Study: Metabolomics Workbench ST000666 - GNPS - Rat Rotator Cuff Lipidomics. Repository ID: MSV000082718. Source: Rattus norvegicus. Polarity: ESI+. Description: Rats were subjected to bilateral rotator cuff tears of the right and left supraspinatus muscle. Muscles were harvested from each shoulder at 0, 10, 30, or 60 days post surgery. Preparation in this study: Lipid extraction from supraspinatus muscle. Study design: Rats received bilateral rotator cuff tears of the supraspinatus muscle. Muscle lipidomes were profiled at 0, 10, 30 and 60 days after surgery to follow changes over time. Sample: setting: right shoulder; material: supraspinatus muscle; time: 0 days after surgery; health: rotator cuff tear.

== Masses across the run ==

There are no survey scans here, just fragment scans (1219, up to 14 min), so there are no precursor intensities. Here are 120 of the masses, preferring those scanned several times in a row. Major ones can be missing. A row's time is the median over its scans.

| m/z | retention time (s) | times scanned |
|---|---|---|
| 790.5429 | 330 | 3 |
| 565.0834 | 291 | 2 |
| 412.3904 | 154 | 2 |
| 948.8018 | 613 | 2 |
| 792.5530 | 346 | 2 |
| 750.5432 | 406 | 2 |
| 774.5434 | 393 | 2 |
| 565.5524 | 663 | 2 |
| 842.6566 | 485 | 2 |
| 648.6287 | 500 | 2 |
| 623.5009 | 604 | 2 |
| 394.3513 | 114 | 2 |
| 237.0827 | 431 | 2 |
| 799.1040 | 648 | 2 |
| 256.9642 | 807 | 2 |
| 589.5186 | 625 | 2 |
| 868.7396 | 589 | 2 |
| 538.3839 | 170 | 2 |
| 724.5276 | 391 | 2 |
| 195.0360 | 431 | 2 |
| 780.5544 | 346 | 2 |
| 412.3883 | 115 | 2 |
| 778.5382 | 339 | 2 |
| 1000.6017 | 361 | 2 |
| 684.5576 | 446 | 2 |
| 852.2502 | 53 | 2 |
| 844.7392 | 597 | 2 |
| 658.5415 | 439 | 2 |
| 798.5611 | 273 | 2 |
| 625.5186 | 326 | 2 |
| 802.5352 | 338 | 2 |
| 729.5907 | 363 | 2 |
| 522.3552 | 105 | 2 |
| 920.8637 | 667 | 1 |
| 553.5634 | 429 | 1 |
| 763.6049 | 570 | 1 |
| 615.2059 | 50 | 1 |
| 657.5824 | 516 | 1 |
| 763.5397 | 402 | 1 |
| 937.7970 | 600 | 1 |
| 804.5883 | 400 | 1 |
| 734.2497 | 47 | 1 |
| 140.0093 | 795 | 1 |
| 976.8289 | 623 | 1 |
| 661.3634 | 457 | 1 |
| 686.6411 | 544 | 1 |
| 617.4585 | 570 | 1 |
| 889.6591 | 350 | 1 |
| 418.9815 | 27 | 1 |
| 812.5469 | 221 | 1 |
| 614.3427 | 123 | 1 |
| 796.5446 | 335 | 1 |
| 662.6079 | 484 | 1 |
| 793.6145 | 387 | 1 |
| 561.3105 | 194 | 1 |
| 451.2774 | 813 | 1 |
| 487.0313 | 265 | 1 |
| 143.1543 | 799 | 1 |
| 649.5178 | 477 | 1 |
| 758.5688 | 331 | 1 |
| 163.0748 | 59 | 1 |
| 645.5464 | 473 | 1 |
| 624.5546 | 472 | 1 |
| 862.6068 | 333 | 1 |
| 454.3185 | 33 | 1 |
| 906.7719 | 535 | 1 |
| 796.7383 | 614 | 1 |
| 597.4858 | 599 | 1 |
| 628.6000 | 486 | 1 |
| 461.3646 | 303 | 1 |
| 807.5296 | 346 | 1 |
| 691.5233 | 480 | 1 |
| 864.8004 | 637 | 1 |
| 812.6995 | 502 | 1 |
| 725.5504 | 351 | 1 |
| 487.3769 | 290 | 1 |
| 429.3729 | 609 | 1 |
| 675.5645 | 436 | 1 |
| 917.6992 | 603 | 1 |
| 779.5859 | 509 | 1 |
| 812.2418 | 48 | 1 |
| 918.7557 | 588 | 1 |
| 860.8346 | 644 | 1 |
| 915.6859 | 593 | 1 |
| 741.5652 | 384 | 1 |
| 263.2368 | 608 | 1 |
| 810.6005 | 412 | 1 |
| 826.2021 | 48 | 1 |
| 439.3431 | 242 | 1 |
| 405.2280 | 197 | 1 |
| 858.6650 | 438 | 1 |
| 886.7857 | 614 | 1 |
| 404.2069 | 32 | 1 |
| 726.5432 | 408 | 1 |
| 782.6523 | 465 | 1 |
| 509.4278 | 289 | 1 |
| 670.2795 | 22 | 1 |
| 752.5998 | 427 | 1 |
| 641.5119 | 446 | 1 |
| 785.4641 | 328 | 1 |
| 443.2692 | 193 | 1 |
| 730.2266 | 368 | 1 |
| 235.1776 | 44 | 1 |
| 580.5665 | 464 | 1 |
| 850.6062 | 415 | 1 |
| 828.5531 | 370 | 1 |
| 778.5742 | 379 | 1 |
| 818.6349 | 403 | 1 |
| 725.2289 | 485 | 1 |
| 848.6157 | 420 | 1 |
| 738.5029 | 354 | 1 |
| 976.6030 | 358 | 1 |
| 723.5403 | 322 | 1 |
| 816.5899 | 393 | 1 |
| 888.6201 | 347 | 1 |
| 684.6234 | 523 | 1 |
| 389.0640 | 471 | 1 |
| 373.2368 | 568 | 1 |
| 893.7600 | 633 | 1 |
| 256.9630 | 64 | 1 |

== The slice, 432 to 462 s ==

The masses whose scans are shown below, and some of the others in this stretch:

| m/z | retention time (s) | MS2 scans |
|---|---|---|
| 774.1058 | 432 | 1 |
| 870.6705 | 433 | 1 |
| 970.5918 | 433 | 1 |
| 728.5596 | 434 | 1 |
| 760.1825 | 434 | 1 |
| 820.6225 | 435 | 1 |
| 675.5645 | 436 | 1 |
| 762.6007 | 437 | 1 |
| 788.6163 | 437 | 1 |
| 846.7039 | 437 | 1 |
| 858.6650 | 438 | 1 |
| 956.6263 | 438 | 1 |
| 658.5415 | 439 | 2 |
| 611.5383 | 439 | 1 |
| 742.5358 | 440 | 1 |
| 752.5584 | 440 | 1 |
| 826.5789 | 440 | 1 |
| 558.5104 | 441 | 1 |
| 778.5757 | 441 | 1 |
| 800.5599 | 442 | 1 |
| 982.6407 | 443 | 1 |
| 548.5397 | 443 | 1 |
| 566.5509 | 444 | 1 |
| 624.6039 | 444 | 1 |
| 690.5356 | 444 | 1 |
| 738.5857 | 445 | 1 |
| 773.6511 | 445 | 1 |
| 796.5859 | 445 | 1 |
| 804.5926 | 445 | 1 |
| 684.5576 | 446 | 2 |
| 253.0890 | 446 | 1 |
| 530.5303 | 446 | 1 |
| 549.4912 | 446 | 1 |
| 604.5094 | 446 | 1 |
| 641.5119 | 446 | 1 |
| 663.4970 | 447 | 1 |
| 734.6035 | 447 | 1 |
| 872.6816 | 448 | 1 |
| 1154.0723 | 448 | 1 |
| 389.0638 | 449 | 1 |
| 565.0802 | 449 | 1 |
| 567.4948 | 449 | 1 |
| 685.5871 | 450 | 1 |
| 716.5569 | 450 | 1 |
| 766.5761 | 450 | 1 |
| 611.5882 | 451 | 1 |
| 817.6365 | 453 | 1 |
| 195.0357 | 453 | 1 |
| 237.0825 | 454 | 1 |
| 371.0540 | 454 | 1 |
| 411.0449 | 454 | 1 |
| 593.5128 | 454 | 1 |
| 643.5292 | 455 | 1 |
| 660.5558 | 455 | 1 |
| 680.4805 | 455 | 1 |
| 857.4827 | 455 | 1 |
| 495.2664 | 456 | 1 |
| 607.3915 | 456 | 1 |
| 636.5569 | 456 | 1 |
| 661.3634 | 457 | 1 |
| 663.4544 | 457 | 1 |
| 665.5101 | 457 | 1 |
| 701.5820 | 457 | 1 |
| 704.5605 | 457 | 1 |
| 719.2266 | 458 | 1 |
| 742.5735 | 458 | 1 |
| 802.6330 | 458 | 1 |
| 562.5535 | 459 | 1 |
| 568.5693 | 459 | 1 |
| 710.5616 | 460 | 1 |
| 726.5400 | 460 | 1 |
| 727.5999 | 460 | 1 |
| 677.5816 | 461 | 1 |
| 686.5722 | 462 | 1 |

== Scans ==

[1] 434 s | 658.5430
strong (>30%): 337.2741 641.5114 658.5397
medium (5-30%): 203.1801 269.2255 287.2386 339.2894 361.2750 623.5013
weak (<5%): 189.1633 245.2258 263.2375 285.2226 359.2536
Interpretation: DG 18:2_20:4, C41H68O5, [M+NH4]+; diacylglycerol by its class-specific fragments.
Assigned peaks:
- 658.5397 = C41H72NO5+ (precursor)
- 641.5114 = C41H69O5+ (loss of NH3)
- 623.5013 = C41H67O4+ (loss of H2O + NH3)
- 361.2750 = C23H37O3+
- 339.2894 = C21H39O3+
- 337.2741 = C21H37O3+
- 269.2255 = C20H29+
- 203.1801 = C15H23+

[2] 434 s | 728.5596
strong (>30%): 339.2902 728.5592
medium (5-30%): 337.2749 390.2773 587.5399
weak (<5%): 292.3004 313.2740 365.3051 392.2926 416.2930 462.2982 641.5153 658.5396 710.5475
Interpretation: Ion formula C41H79NO7P+; adduct and structure open. Likely class: Glycerophospholipids.
Assigned peaks:
- 728.5592 = C41H79NO7P+ (precursor)
- 710.5475 = C41H77NO6P+ (loss of H2O)
- 587.5399 = C39H71O3+
- 462.2982 = C23H45NO6P+
- 392.2926 = C20H43NO4P+
- 365.3051 = C23H41O3+
- 339.2902 = C21H39O3+
- 337.2749 = C21H37O3+

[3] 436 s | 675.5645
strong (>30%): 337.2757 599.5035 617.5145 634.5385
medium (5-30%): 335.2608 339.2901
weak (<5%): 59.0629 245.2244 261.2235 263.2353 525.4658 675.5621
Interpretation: Candidate ion formulas, none certain: C39H76N2NaO5+, score 0.09.

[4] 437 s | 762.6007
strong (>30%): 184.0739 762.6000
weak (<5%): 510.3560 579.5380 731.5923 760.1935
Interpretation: phosphatidylcholine; PC 34:0; C42H84NO8P; [M+H]+.
Assigned peaks:
- 762.6000 = C42H85NO8P+ (precursor)
- 184.0739 = C5H15NO4P+

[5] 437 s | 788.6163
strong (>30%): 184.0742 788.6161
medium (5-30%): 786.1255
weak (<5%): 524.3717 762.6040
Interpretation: [M+H]+ of PC 36:1, C44H86NO8P (rule-based lipid annotation).
Assigned peaks:
- 788.6161 = C44H87NO8P+ (precursor)
- 762.6040 = C42H85NO8P+ (loss of C2H2)
- 184.0742 = C5H15NO4P+

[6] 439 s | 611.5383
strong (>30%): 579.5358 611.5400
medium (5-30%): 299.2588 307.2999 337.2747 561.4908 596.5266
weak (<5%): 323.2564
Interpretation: Reads as inorganic or metal-containing ion.

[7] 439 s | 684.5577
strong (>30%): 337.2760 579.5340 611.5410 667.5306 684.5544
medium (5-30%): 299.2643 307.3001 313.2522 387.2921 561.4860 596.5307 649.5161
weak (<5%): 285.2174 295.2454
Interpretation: Ion formula C43H74NO5+; adduct and structure open.
Assigned peaks:
- 684.5544 = C43H74NO5+ (precursor)
- 667.5306 = C43H71O5+ (loss of NH3)
- 649.5161 = C43H69O4+ (loss of H2O + NH3)
- 611.5410 = C41H71O3+ (loss of C2H3NO2)
- 579.5340 = C37H71O4+
- 561.4860 = C36H65O4+
- 337.2760 = C24H35N+•
- 313.2522 = C22H33O+
- 307.3001 = C21H39O+

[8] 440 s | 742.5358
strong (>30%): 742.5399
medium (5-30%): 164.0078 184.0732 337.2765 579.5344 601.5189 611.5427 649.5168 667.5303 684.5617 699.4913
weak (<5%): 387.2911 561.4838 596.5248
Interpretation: Ion formula probably C39H78NNaO8P+. Likely class: Glycerophospholipids.
Assigned peaks:
- 742.5399 = C39H78NNaO8P+ (precursor)
- 699.4913 = C37H73NaO8P+ (loss of C2H5N)
- 649.5168 = C36H74O7P+ (loss of C3H4NNaO)
- 601.5189 = C37H70NaO4+
- 561.4838 = C34H66NaO4+
- 387.2911 = C25H39O3+
- 337.2765 = C24H35N+•
- 164.0078 = C2H8NNaO4P+

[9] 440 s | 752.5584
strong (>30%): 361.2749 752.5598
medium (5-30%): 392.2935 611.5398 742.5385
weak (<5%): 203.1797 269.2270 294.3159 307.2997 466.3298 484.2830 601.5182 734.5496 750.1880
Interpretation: Ion formula C43H79NO7P+; adduct and structure open.
Assigned peaks:
- 752.5598 = C43H79NO7P+ (precursor)
- 734.5496 = C43H77NO6P+ (loss of H2O)
- 611.5398 = C41H71O3+
- 484.2830 = C25H43NO6P+
- 361.2749 = C23H37O3+
- 307.2997 = C21H39O+
- 294.3159 = C20H40N+
- 203.1797 = C15H23+

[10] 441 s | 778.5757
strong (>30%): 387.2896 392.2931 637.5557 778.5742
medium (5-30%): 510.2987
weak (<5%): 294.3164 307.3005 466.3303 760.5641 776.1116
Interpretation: Tentatively the lipid PE O-40:6 (C45H80NO7P, [M+H]+).
Assigned peaks:
- 778.5742 = C45H81NO7P+ (precursor)
- 760.5641 = C45H79NO6P+ (loss of H2O)
- 637.5557 = C43H73O3+
- 510.2987 = C27H45NO6P+
- 387.2896 = C25H39O3+
- 307.3005 = C21H39O+

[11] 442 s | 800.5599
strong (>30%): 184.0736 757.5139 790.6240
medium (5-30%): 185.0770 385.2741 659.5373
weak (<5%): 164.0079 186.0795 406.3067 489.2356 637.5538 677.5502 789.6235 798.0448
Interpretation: Comes out with scan 10, and together they fit one molecule, C45H80NO7P, as [M+H]+ there and [M+Na]+ here. Without that clue: Ion formula probably C47H79NO7P+. A better scan would help confirm this.

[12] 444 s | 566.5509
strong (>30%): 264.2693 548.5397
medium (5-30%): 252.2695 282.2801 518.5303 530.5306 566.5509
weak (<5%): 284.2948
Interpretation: ceramide; Cer 18:1;O2/18:0; C36H71NO3; [M+H]+.
Assigned peaks:
- 566.5509 = C36H72NO3+ (precursor)
- 548.5397 = C36H70NO2+ (loss of H2O)
- 530.5306 = C36H68NO+ (loss of 2 H2O)
- 518.5303 = C35H68NO+ (loss of CH4O2)
- 282.2801 = C18H36NO+
- 264.2693 = C18H34N+
- 252.2695 = C17H34N+

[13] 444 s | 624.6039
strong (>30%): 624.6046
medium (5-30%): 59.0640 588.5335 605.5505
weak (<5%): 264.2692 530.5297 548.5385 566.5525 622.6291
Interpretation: Reads as inorganic or metal-containing ion.

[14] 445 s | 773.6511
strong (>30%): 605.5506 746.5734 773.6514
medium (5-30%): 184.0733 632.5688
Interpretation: Ion formula probably C44H90N2O6P+. A better scan would help confirm this.

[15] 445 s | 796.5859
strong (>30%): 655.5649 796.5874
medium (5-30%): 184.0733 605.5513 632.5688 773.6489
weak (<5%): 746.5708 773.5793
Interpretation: Ion formula C45H83NO8P+; adduct and structure open.
Assigned peaks:
- 796.5874 = C45H83NO8P+ (precursor)
- 746.5708 = C41H81NO8P+ (loss of C4H2)
- 655.5649 = C43H75O4+
- 605.5513 = C39H73O4+
- 184.0733 = C5H15NO4P+

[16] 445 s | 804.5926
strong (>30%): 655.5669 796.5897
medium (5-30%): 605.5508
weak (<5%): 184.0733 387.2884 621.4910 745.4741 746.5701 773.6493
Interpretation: Ion formula probably C47H83NO7P+. A better scan would help confirm this.
Assigned peaks:
- 655.5669 = C43H75O4+
- 605.5508 = C39H73O4+

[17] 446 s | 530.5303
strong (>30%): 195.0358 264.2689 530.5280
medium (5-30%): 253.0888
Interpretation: Comes out with scan 12, and the two masses fit one molecule, C36H71NO3, as [M+H]+ there and [M+H-2H2O]+ here. The ion is then C36H68NO+.

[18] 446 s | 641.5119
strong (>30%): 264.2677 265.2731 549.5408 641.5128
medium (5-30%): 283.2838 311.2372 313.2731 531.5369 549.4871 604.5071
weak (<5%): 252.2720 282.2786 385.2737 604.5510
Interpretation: Likely formula C41H68O5 ([M+H]+, ion C41H69O5+). A better scan would help confirm this.
Assigned peaks:
- 641.5128 = C41H69O5+ (precursor)
- 549.4871 = C35H65O4+ (loss of C6H4O)
- 313.2731 = C19H37O3+
- 311.2372 = C22H31O+

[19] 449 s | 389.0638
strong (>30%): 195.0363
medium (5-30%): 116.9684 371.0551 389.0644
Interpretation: Possibly a dimer of the ion at 195.0363.

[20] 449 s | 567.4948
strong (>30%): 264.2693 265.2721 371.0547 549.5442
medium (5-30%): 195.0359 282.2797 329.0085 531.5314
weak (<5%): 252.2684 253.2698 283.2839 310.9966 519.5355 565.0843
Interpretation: Ion formula C35H67O5+; adduct and structure open. Some main peaks are unassigned, so the spectrum may be mixed.

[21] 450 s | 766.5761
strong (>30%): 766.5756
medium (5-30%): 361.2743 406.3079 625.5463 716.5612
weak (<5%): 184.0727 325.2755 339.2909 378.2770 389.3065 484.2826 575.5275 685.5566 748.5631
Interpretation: Ion formula C44H81NO7P+; adduct and structure open. Likely class: Glycerophospholipids.
Assigned peaks:
- 766.5756 = C44H81NO7P+ (precursor)
- 748.5631 = C44H79NO6P+ (loss of H2O)
- 716.5612 = C40H79NO7P+ (loss of C4H2)
- 484.2826 = C25H43NO6P+
- 406.3079 = C21H45NO4P+
- 389.3065 = C25H41O3+
- 378.2770 = C19H41NO4P+
- 361.2743 = C23H37O3+
- 339.2909 = C21H39O3+
- 325.2755 = C20H37O3+
- 184.0727 = C5H15NO4P+

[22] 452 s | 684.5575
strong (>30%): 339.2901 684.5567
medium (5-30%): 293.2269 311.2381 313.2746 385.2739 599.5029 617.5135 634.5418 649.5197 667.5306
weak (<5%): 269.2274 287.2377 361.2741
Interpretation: Ion formula C43H74NO5+; adduct and structure open. Likely class: Glycerolipids.
Assigned peaks:
- 684.5567 = C43H74NO5+ (precursor)
- 667.5306 = C43H71O5+ (loss of NH3)
- 649.5197 = C43H69O4+ (loss of H2O + NH3)
- 634.5418 = C39H72NO5+ (loss of C4H2)
- 617.5135 = C39H69O5+ (loss of C4H5N)
- 599.5029 = C39H67O4+ (loss of C4H7NO)
- 385.2739 = C25H37O3+
- 361.2741 = C23H37O3+
- 339.2901 = C21H39O3+
- 313.2746 = C19H37O3+
- 311.2381 = C22H31O+
- 293.2269 = C22H29+

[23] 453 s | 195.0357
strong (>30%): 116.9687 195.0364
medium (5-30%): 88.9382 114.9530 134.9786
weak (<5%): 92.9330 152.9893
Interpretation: Reads as inorganic or metal-containing ion.

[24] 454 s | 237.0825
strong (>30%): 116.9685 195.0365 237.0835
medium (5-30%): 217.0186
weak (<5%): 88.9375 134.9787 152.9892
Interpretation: Reads as inorganic or metal-containing ion.

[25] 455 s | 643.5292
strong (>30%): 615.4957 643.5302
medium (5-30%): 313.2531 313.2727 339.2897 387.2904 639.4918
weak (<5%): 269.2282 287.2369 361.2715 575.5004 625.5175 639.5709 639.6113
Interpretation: Ion formula probably C41H71O5+. Likely class: Glycerolipids. A better scan would help confirm this.
Assigned peaks:
- 643.5302 = C41H71O5+ (precursor)
- 625.5175 = C41H69O4+ (loss of H2O)
- 615.4957 = C39H67O5+ (loss of C2H4)
- 387.2904 = C25H39O3+
- 339.2897 = C21H39O3+
- 313.2727 = C19H37O3+
- 313.2531 = C22H33O+
- 287.2369 = C20H31O+

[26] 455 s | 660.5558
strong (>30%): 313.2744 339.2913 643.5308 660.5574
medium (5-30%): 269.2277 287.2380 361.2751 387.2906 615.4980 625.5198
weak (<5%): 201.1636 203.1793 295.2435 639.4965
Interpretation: Ion formula C41H74NO5+; adduct and structure open.
Assigned peaks:
- 660.5574 = C41H74NO5+ (precursor)
- 643.5308 = C41H71O5+ (loss of NH3)
- 625.5198 = C41H69O4+ (loss of H2O + NH3)
- 615.4980 = C39H67O5+ (loss of C2H7N)
- 387.2906 = C25H39O3+
- 361.2751 = C23H37O3+
- 313.2744 = C19H37O3+
- 287.2380 = C20H31O+
- 269.2277 = C20H29+
- 203.1793 = C15H23+

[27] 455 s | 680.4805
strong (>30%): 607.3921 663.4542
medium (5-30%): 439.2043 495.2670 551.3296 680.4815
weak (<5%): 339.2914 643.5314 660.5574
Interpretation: Likely Tris(2,4-di-tert-butylphenyl)phosphate, CC(C)(C)c1ccc(OP(=O)(Oc2ccc(C(C)(C)C)cc2C(C)(C)C)Oc2ccc(C(C)(C)C)cc2C(C)(C)C)c(C(C)(C)C)c1 (C42H63O4P, [M+NH4]+). Likely class: Organic phosphoric acids and derivatives.
Assigned peaks:
- 680.4815 = C42H67NO4P+ (precursor)
- 663.4542 = C42H64O4P+ (loss of NH3)
- 607.3921 = C38H56O4P+ (loss of C4H11N)
- 551.3296 = C34H48O4P+
- 495.2670 = C30H40O4P+
- 439.2043 = C26H32O4P+
Ranked candidates for C42H63O4P [M+NH4]+:
- 0.73 Tris(2,4-di-tert-butylphenyl)phosphate, CC(C)(C)c1ccc(OP(=O)(Oc2ccc(C(C)(C)C)cc2C(C)(C)C)Oc2ccc(C(C)(C)C)cc2C(C)(C)C)c(C(C)(C)C)c1
- 0.04 tris(3,5-ditert-butylphenyl) phosphate, CC(C)(C)c1cc(OP(=O)(Oc2cc(C(C)(C)C)cc(C(C)(C)C)c2)Oc2cc(C(C)(C)C)cc(C(C)(C)C)c2)cc(C(C)(C)C)c1
- 0.23 none of these

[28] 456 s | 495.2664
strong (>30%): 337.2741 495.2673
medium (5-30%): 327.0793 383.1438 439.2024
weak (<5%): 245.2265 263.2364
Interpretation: Ion formula probably C30H40O4P+.

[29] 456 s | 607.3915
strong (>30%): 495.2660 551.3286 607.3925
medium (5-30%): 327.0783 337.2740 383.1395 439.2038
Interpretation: Ion formula probably C38H56O4P+. A better scan would help confirm this.
Assigned peaks:
- 607.3925 = C38H56O4P+ (precursor)
- 551.3286 = C34H48O4P+ (loss of C4H8)
- 495.2660 = C30H40O4P+
- 439.2038 = C26H32O4P+
- 383.1395 = C22H24O4P+
- 327.0783 = C18H16O4P+

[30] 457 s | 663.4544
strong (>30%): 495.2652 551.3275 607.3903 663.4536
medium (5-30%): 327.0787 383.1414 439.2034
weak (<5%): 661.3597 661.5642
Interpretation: Elutes with scan 27, and the two masses fit one molecule, C42H63O4P, as [M+NH4]+ there and [M+H]+ here. Tris(2,4-di-tert-butylphenyl)phosphate, C42H63O4P, [M+H]+, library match (level 2). SMILES CC(C)(C)c1ccc(OP(=O)(Oc2ccc(C(C)(C)C)cc2C(C)(C)C)Oc2ccc(C(C)(C)C)cc2C(C)(C)C)c(C(C)(C)C)c1.
Assigned peaks:
- 663.4536 = C42H64O4P+ (precursor)
- 607.3903 = C38H56O4P+ (loss of C4H8)
- 551.3275 = C34H48O4P+
- 495.2652 = C30H40O4P+
- 439.2034 = C26H32O4P+
- 383.1414 = C22H24O4P+

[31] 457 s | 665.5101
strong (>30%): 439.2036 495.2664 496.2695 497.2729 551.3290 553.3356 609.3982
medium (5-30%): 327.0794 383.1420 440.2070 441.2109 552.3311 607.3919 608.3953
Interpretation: Ion formula C41H70NaO5+; adduct and structure open. This ion alone may not settle the call. Some main peaks are unassigned, so the spectrum may be mixed.

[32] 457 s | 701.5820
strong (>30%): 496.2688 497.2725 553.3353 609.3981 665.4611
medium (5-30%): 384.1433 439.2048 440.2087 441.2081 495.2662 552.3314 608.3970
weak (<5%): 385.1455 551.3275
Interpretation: Ion formula C43H77N2O5+; adduct and structure open. This ion alone may not settle the call. Some main peaks are unassigned, so the spectrum may be mixed.

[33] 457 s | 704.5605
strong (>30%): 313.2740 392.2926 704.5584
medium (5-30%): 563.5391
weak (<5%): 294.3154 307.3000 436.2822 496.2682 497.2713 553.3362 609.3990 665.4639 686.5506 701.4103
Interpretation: Ion formula C39H79NO7P+; adduct and structure open. Likely class: Glycerophospholipids.
Assigned peaks:
- 704.5584 = C39H79NO7P+ (precursor)
- 686.5506 = C39H77NO6P+ (loss of H2O)
- 563.5391 = C37H71O3+
- 436.2822 = C21H43NO6P+
- 392.2926 = C20H43NO4P+
- 313.2740 = C19H37O3+
- 307.3000 = C21H39O+
- 294.3154 = C20H40N+

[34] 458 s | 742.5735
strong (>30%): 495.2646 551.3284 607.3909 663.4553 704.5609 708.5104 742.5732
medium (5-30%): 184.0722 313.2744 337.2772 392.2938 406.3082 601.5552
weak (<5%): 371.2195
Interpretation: Ion formula probably C42H81NO7P+. Some main peaks are unassigned, so the spectrum may be mixed.

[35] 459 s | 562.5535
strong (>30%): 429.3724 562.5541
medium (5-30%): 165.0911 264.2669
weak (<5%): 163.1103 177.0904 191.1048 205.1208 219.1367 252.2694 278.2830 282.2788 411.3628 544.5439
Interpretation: Ion formula probably C37H72NO2+. A better scan would help confirm this. Some main peaks are unassigned, so the spectrum may be mixed.

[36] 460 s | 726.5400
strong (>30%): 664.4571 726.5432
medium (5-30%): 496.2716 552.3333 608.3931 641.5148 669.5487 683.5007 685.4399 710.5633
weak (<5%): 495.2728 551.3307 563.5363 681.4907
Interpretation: Ion formula C39H78NNaO7P+; adduct and structure open. This ion alone may not settle the call.

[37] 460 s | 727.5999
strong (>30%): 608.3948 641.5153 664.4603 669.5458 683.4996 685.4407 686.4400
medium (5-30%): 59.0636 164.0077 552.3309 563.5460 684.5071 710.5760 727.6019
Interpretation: Ion formula C45H79N2O5+; adduct and structure open. This ion alone may not settle the call.

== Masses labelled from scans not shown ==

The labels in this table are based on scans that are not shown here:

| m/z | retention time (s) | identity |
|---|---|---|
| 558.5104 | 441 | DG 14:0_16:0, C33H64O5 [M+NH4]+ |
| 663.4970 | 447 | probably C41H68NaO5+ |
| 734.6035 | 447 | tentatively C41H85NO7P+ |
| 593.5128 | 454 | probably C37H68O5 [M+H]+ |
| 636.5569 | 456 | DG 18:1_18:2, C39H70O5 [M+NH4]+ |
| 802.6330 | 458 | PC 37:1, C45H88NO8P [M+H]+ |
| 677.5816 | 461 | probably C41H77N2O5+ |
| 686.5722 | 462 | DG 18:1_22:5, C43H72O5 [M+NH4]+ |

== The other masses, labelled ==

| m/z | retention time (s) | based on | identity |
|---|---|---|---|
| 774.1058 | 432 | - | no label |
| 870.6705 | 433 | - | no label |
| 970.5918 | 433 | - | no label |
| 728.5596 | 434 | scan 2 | C41H79NO7P+ |
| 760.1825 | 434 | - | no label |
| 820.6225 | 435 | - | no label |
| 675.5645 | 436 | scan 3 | no label |
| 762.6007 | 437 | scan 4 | PC 34:0, C42H84NO8P [M+H]+ |
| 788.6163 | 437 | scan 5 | PC 36:1, C44H86NO8P [M+H]+ |
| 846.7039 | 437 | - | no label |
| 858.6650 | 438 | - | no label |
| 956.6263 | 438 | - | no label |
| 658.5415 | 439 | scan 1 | DG 18:2_20:4, C41H68O5 [M+NH4]+ |
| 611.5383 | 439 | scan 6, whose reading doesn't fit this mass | no label |
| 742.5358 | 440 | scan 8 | tentatively C39H78NNaO8P+ |
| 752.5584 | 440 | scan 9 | C43H79NO7P+ |
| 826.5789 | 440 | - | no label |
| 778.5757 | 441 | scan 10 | tentatively PE O-40:6, C45H80NO7P [M+H]+ |
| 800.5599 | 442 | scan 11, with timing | tentatively C47H79NO7P+, though it may just be [M+Na]+ of the molecule that gives 778.5757 (tentatively PE O-40:6) |
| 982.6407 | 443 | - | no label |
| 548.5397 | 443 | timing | probably [M+H-H2O]+ of the molecule that gives 566.5509 (Cer 18:1;O2/18:0) |
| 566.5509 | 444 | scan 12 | Cer 18:1;O2/18:0, C36H71NO3 [M+H]+ |
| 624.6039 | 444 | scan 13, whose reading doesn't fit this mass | no label |
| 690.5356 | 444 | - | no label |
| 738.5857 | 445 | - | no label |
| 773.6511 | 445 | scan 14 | tentatively C44H90N2O6P+ |
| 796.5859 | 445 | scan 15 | C45H83NO8P+ |
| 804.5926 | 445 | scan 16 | tentatively C47H83NO7P+ |
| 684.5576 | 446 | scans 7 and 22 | C43H74NO5+ |
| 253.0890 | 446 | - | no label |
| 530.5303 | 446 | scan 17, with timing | probably [M+H-2H2O]+ of the molecule that gives 566.5509 (Cer 18:1;O2/18:0) |
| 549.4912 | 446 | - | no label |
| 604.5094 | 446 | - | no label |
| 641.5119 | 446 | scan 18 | probably C41H68O5 [M+H]+ |
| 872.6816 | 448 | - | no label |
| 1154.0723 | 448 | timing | probably [2M+Na]+ of the molecule that gives 566.5509 (Cer 18:1;O2/18:0) |
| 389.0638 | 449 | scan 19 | no label |
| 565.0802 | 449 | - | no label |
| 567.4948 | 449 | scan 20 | probably C35H67O5+ (the spectrum may be mixed) |
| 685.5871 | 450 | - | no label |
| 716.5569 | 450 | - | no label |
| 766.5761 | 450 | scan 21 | C44H81NO7P+ |
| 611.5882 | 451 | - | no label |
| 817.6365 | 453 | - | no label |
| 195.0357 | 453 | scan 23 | probably an inorganic or metal-containing ion |
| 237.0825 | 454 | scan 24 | probably an inorganic or metal-containing ion |
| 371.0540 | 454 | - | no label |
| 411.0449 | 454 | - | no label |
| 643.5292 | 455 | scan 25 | tentatively C41H71O5+ |
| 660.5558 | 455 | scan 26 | C41H74NO5+ |
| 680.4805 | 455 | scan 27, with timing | probably [M+NH4]+ of the molecule that gives 663.4544 (putatively Tris(2,4-di-tert-butylphenyl)phosphate), usually a lab contaminant |
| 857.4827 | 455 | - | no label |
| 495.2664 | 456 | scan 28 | tentatively C30H40O4P+ |
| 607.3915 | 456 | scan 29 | tentatively C38H56O4P+ |
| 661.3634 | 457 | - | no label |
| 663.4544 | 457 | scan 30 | putatively Tris(2,4-di-tert-butylphenyl)phosphate, C42H63O4P [M+H]+, usually a lab contaminant |
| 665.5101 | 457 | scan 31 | probably C41H70NaO5+ (the spectrum may be mixed) |
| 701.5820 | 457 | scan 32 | probably C43H77N2O5+ (the spectrum may be mixed) |
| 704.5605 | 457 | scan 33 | C39H79NO7P+ |
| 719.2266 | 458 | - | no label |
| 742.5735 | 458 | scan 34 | tentatively C42H81NO7P+ (the spectrum may be mixed) |
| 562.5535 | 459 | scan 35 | tentatively C37H72NO2+ (the spectrum may be mixed) |
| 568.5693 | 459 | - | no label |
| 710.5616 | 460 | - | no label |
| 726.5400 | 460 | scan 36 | probably C39H78NNaO7P+ |
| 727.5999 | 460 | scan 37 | probably C45H79N2O5+ |

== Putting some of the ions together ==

- At 444 s, 4 masses probably come from one molecule, Cer 18:1;O2/18:0 (C36H71NO3): 566.5509 [M+H]+, 548.5397 [M+H-H2O]+, 530.5303 [M+H-2H2O]+ and 1154.0723 [2M+Na]+.
- At 457 s, 2 masses probably come from one molecule, putatively Tris(2,4-di-tert-butylphenyl)phosphate (C42H63O4P), usually a lab contaminant: 663.4544 [M+H]+ and 680.4805 [M+NH4]+.